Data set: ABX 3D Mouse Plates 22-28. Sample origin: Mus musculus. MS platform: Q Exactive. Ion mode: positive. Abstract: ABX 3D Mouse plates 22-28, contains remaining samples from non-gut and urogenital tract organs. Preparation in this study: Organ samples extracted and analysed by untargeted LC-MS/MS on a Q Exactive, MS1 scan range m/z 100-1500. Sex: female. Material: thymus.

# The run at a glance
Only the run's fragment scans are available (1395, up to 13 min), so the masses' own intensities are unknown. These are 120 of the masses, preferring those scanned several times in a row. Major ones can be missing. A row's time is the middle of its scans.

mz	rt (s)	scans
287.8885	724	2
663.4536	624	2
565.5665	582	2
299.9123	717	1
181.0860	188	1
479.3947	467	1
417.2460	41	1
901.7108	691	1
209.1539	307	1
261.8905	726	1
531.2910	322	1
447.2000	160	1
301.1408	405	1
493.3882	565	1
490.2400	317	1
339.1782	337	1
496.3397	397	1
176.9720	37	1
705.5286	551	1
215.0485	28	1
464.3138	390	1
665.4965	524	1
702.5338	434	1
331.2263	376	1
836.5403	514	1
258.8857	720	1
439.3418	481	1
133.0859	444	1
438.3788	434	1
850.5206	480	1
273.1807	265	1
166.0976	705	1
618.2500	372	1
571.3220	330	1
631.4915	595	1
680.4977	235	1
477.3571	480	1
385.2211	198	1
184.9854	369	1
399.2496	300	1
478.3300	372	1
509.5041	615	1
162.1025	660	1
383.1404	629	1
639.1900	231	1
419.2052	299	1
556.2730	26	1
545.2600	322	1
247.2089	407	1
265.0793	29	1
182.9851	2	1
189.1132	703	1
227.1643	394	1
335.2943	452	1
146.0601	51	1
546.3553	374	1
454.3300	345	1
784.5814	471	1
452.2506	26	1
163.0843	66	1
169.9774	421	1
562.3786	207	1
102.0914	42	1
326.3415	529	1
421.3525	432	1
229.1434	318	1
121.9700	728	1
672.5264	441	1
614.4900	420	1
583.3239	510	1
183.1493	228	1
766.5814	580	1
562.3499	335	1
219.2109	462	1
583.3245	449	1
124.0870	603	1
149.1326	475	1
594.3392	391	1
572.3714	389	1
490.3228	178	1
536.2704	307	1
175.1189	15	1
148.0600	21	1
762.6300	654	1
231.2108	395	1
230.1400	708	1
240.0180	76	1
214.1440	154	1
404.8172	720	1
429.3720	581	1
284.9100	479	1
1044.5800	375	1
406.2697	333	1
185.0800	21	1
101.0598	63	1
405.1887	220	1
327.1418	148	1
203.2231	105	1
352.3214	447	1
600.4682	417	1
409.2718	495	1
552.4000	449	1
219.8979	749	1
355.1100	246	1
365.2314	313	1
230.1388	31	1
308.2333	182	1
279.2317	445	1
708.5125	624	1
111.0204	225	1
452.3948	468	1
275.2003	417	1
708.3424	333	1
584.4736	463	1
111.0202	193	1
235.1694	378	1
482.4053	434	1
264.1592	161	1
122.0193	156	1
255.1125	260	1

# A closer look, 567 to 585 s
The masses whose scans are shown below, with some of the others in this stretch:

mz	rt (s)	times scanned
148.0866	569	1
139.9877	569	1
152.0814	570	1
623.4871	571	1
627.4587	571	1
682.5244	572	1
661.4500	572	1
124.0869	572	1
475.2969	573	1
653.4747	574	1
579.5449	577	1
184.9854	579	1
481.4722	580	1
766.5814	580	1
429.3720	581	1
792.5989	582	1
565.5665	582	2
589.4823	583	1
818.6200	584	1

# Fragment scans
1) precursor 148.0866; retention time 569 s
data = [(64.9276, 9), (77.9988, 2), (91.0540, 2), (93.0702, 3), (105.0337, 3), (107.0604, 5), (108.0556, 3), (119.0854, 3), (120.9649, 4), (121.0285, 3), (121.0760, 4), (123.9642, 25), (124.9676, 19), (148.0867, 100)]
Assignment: C8H10N3+; most likely C8H9N3 as [M+H]+. No structure assigned.

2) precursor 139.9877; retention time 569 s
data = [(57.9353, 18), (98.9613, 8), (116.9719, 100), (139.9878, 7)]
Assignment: Likely inorganic or metal-containing ion. (p = 0.80)

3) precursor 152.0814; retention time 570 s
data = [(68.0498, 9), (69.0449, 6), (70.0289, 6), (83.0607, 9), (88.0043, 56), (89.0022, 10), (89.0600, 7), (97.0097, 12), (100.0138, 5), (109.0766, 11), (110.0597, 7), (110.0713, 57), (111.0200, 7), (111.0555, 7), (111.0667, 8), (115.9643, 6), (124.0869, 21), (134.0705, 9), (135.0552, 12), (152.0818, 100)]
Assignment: Tentative composition C7H10N3O+. (p = 0.75).
Possible structures for C7H11N3O2 [M+H-H2O]+ (probability): 1-Methyl-L-histidine, Cn1cnc(CC(N)C(=O)O)c1 (0.21) | 3-amino-4-(1H-imidazol-5-yl)butanoic acid, NC(CC(=O)O)Cc1cnc[nH]1 (0.06) | something else (0.73)
Assigned peaks: 152.0818: C7H10N3O+ (precursor) | 135.0552: C7H7N2O+ loss of NH3 | 134.0705: C7H8N3+ loss of H2O | 124.0869: C6H10N3+ loss of CO | 111.0555: C5H7N2O+ loss of C2H3N | 110.0713: C5H8N3+ loss of C2H2O | 110.0597: C6H8NO+ loss of CH2N2 | 109.0766: C6H9N2+ loss of HNCO | 83.0607: C4H7N2+ loss of C3H3NO | 70.0289: C3H4NO+ loss of C4H6N2 | 69.0449: C3H5N2+ loss of C4H5NO | 68.0498: C4H6N+ loss of C3H4N2O

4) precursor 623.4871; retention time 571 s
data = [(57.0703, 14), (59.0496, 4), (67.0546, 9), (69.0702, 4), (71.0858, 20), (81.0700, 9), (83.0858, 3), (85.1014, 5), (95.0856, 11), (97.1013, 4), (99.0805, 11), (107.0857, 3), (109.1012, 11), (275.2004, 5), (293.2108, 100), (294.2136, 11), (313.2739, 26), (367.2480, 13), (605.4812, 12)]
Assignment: Ion formula C37H67O7+; adduct and structure open. (p = 0.92). Class: Fatty Acyls.
Assigned peaks: 367.2480: C21H35O5+ | 313.2739: C19H37O3+ | 293.2108: C18H29O3+ | 275.2004: C18H27O2+ | 109.1012: C8H13+ | 99.0805: C6H11O+ | 97.1013: C7H13+ | 95.0856: C7H11+ | 85.1014: C6H13+ | 81.0700: C6H9+ | 71.0858: C5H11+ | 69.0702: C5H9+ | 67.0546: C5H7+ | 59.0496: C3H7O+ | 57.0703: C4H9+

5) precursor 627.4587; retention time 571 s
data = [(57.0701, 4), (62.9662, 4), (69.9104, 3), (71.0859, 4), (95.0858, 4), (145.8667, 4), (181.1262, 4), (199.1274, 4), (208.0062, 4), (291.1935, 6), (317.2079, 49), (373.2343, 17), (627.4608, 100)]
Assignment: Tentative composition C37H64NaO6+. Another ion of the same compound would help confirm this. (p = 0.82).
Assigned peaks: 627.4608: C37H64NaO6+ (precursor) | 373.2343: C21H34NaO4+ | 317.2079: C18H30NaO3+ | 291.1935: C16H28NaO3+ | 95.0858: C7H11+ | 71.0859: C5H11+ | 57.0701: C4H9+

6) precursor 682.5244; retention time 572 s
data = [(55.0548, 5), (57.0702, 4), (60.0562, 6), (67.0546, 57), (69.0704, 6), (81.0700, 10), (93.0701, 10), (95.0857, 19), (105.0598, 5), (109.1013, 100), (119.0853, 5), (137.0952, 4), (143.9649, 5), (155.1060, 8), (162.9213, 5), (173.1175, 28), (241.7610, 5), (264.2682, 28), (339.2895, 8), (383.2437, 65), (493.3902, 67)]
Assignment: Tentative composition C39H72NO8+. (p = 0.77).
Assigned peaks: 493.3902: C30H53O5+ | 383.2437: C21H35O6+ | 339.2895: C21H39O3+ | 264.2682: C18H34N+ | 173.1175: C9H17O3+ | 155.1060: C9H15O2+ | 119.0853: C9H11+ | 109.1013: C8H13+ | 95.0857: C7H11+ | 93.0701: C7H9+ | 81.0700: C6H9+ | 69.0704: C5H9+ | 67.0546: C5H7+ | 57.0702: C4H9+ | 55.0548: C4H7+

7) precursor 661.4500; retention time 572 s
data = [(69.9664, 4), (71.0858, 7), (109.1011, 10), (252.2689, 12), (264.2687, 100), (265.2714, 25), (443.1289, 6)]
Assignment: Small ions: 109.1011 C8H13+, 71.0858 C5H11+.

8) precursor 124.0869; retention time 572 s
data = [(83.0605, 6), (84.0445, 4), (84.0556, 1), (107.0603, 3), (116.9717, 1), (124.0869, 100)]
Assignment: Ion formula C6H10N3+; adduct and structure open. (p = 1.00).
Assigned peaks: 124.0869: C6H10N3+ (precursor) | 107.0603: C6H7N2+ loss of NH3 | 84.0556: C3H6N3+ loss of C3H4 | 83.0605: C4H7N2+ loss of C2H3N

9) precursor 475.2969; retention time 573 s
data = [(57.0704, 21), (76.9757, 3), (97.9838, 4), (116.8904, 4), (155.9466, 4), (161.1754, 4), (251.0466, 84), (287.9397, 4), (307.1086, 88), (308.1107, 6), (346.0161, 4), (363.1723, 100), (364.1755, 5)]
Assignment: Tentatively bis(2,4-ditert-butylphenyl) hydrogen phosphate, CC(C)(C)c1ccc(OP(=O)(O)Oc2ccc(C(C)(C)C)cc2C(C)(C)C)c(C(C)(C)C)c1 (C28H43O4P, [M+H]+). (p = 0.57).
Possible structures for C28H43O4P [M+H]+ (probability): bis(2,4-ditert-butylphenyl) hydrogen phosphate, CC(C)(C)c1ccc(OP(=O)(O)Oc2ccc(C(C)(C)C)cc2C(C)(C)C)c(C(C)(C)C)c1 (0.57) | something else (0.43)
Assigned peaks: 363.1723: C20H28O4P+ | 307.1086: C16H20O4P+ | 251.0466: C12H12O4P+ | 57.0704: C4H9+

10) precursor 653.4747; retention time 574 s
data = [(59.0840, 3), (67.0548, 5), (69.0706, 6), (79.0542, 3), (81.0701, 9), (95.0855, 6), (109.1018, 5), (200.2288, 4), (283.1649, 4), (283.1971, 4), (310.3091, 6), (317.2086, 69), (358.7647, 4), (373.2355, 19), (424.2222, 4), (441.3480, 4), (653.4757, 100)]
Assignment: C39H66NaO6+; most likely C39H66O6 as [M+Na]+. No structure assigned. (p = 0.71).
Assigned peaks: 653.4757: C39H66NaO6+ (precursor) | 373.2355: C21H34NaO4+ | 317.2086: C18H30NaO3+ | 109.1018: C8H13+ | 95.0855: C7H11+ | 81.0701: C6H9+ | 79.0542: C6H7+ | 69.0706: C5H9+ | 67.0548: C5H7+

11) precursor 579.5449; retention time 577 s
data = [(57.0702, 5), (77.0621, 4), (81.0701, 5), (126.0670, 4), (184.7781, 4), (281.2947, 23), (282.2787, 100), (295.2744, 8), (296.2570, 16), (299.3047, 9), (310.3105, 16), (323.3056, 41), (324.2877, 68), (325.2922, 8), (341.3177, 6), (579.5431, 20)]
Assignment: C36H71N2O3+; most likely C36H70N2O3 as [M+H]+. No structure assigned. (p = 0.96).
Possible structures for C36H70N2O3 [M+H]+ (probability): CCCCCCCCCCCCCCCC(=O)NCCN(C(C)=O)C(=O)CCCCCCCCCCCCCCC (in silico) (0.22) | something else (0.78)
Assigned peaks: 579.5431: C36H71N2O3+ (precursor) | 341.3177: C20H41N2O2+ | 323.3056: C20H39N2O+ | 310.3105: C20H40NO+ | 295.2744: C18H35N2O+ | 282.2787: C18H36NO+ | 281.2947: C18H37N2+ | 81.0701: C6H9+ | 57.0702: C4H9+

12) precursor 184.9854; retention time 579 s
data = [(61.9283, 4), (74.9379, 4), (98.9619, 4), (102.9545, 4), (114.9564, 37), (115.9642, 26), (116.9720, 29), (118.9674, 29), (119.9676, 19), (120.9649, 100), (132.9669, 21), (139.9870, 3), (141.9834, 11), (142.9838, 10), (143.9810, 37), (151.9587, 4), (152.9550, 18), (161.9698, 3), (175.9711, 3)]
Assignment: Likely inorganic or metal-containing ion. (p = 0.80)

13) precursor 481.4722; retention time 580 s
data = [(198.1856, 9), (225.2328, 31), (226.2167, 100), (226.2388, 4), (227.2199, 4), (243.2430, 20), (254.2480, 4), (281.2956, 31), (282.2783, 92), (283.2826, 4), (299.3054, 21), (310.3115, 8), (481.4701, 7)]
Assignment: C30H61N2O2+; most likely C30H60N2O2 as [M+H]+. No structure assigned. (p = 0.97).
Possible structures for C30H60N2O2 [M+H]+ (probability): CCCCCCCCCCCCCCCC(=O)NCCNC(=O)CCCCCCCCCCC (in silico) (0.18) | something else (0.82)
Assigned peaks: 481.4701: C30H61N2O2+ (precursor) | 310.3115: C20H40NO+ | 299.3054: C18H39N2O+ | 282.2783: C18H36NO+ | 281.2956: C18H37N2+ | 243.2430: C14H31N2O+ | 226.2167: C14H28NO+ | 225.2328: C14H29N2+ | 198.1856: C12H24NO+

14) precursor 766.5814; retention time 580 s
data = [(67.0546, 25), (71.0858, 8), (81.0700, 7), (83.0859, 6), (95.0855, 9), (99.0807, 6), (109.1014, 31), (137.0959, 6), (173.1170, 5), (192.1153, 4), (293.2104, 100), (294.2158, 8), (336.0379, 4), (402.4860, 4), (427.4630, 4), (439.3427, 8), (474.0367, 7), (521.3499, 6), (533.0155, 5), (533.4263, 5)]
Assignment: Tentative composition C42H81NNaO9+. Another ion of the same compound would help confirm this. (p = 0.54).
Assigned peaks: 439.3427: C26H47O5+ | 293.2104: C18H29O3+ | 173.1170: C9H17O3+ | 137.0959: C9H13O+ | 109.1014: C8H13+ | 99.0807: C6H11O+ | 95.0855: C7H11+ | 83.0859: C6H11+ | 81.0700: C6H9+ | 71.0858: C5H11+ | 67.0546: C5H7+

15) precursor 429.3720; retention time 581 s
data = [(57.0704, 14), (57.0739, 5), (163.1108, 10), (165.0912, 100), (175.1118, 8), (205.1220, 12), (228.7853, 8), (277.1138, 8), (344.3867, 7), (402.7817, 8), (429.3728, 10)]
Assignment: Ion formula C29H49O2+; adduct and structure open. (p = 0.95). Class: Prenol lipids.
Possible structures (probability): Cc1c(C)c2c(c(C)c1O)CCC(C)(C=CCC(C)CCCC(C)CCCC(C)C)O2 as [M+H]+ (0.25) | 13-hydroxy-alpha-tocopherol, Cc1c(C)c2c(c(C)c1O)CCC(C)(CCCC(C)CCCC(C)CCCC(C)CO)O2 as [M+H-H2O]+ (0.05) | C=C(C)C(CCC(C)CCCC(C)C)CCC1(C)CCc2c(C)c(O)c(C)c(C)c2O1 as [M+H]+ (0.04) | Cc1c(C)c2c(c(C)c1O)CCC(C)(CCCC(C)CCCC(C)CCCC(C)(C)O)O2 as [M+H-H2O]+ (0.04) | something else (0.62)
Assigned peaks: 429.3728: C29H49O2+ (precursor) | 205.1220: C13H17O2+ | 175.1118: C12H15O+ | 165.0912: C10H13O2+ | 57.0704: C4H9+

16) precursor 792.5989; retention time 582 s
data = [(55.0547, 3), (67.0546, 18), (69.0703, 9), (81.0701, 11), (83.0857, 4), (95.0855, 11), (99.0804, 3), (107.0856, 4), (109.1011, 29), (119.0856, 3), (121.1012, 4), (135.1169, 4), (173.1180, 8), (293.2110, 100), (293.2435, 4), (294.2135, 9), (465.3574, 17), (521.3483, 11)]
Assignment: Tentative composition C46H82NO9+. Another ion of the same compound would help confirm this. (p = 0.64).
Assigned peaks: 521.3483: C30H49O7+ | 465.3574: C28H49O5+ | 293.2110: C18H29O3+ | 173.1180: C9H17O3+ | 109.1011: C8H13+ | 95.0855: C7H11+ | 83.0857: C6H11+ | 81.0701: C6H9+ | 69.0703: C5H9+ | 67.0546: C5H7+

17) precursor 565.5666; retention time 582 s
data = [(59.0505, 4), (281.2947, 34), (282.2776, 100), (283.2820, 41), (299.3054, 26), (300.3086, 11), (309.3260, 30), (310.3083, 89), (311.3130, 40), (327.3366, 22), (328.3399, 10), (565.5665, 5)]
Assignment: Ion formula C36H73N2O2+; adduct and structure open.

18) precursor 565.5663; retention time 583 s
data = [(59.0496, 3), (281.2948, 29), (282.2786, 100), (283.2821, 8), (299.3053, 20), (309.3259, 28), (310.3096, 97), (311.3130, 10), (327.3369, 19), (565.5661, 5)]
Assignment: Likely N-[2-(hexadecanoylamino)ethyl]octadecanamide, CCCCCCCCCCCCCCCCCC(=O)NCCNC(=O)CCCCCCCCCCCCCCC or a close isomer (C36H72N2O2, [M+H]+). (p = 0.73).
Assigned peaks: 565.5661: C36H73N2O2+ (precursor) | 327.3369: C20H43N2O+ | 310.3096: C20H40NO+ | 309.3259: C20H41N2+ | 299.3053: C18H39N2O+ | 282.2786: C18H36NO+ | 281.2948: C18H37N2+

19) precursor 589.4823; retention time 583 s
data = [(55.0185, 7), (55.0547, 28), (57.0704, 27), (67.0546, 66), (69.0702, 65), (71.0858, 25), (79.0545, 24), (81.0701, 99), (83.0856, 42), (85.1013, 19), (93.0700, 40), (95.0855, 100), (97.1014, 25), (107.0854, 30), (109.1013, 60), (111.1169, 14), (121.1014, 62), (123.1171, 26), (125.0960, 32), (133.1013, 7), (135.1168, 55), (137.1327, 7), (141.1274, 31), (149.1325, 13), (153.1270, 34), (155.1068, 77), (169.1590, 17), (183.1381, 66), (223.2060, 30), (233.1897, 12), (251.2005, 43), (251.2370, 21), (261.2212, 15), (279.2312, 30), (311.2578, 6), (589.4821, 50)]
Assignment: Formula only (level 4): ion C37H65O5+; adduct uncertain.
Assigned peaks: 589.4821: C37H65O5+ (precursor) | 311.2578: C19H35O3+ | 279.2312: C18H31O2+ | 261.2212: C18H29O+ | 251.2370: C17H31O+ | 251.2005: C16H27O2+ | 233.1897: C16H25O+ | 223.2060: C15H27O+ | 183.1381: C11H19O2+ | 169.1590: C11H21O+ | 155.1068: C9H15O2+ | 153.1270: C10H17O+ | 149.1325: C11H17+ | 141.1274: C9H17O+ | 137.1327: C10H17+ | 135.1168: C10H15+ | 133.1013: C10H13+ | 125.0960: C8H13O+ | 123.1171: C9H15+ | 121.1014: C9H13+ | 111.1169: C8H15+ | 109.1013: C8H13+ | 107.0854: C8H11+ | 97.1014: C7H13+ | 95.0855: C7H11+ | 93.0700: C7H9+ | 85.1013: C6H13+ | 83.0856: C6H11+ | 81.0701: C6H9+ | 79.0545: C6H7+ | 71.0858: C5H11+ | 69.0702: C5H9+ | 67.0546: C5H7+ | 57.0704: C4H9+ | 55.0547: C4H7+ | 55.0185: C3H3O+

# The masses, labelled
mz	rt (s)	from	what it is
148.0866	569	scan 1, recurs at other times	probably C8H9N3 [M+H]+ (perhaps background, or a peak's tail)
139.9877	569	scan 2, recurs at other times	probably an inorganic or metal-containing ion (perhaps background, or a peak's tail)
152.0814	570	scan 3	tentatively C7H10N3O+
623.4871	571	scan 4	C37H67O7+
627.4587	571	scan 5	tentatively C37H64NaO6+
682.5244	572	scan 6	tentatively C39H72NO8+
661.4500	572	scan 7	unknown
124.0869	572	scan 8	C6H10N3+
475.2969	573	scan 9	tentatively bis(2,4-ditert-butylphenyl) hydrogen phosphate, C28H43O4P [M+H]+, usually a lab contaminant
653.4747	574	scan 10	probably C39H66O6 [M+Na]+
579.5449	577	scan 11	probably C36H70N2O3 [M+H]+
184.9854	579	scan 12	probably an inorganic or metal-containing ion
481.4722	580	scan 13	probably C30H60N2O2 [M+H]+
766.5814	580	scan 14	tentatively C42H81NNaO9+
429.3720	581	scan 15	C29H49O2+
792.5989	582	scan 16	tentatively C46H82NO9+
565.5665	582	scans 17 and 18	likely N-[2-(hexadecanoylamino)ethyl]octadecanamide or an isomer, C36H72N2O2 [M+H]+, usually a lab contaminant
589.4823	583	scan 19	C37H65O5+
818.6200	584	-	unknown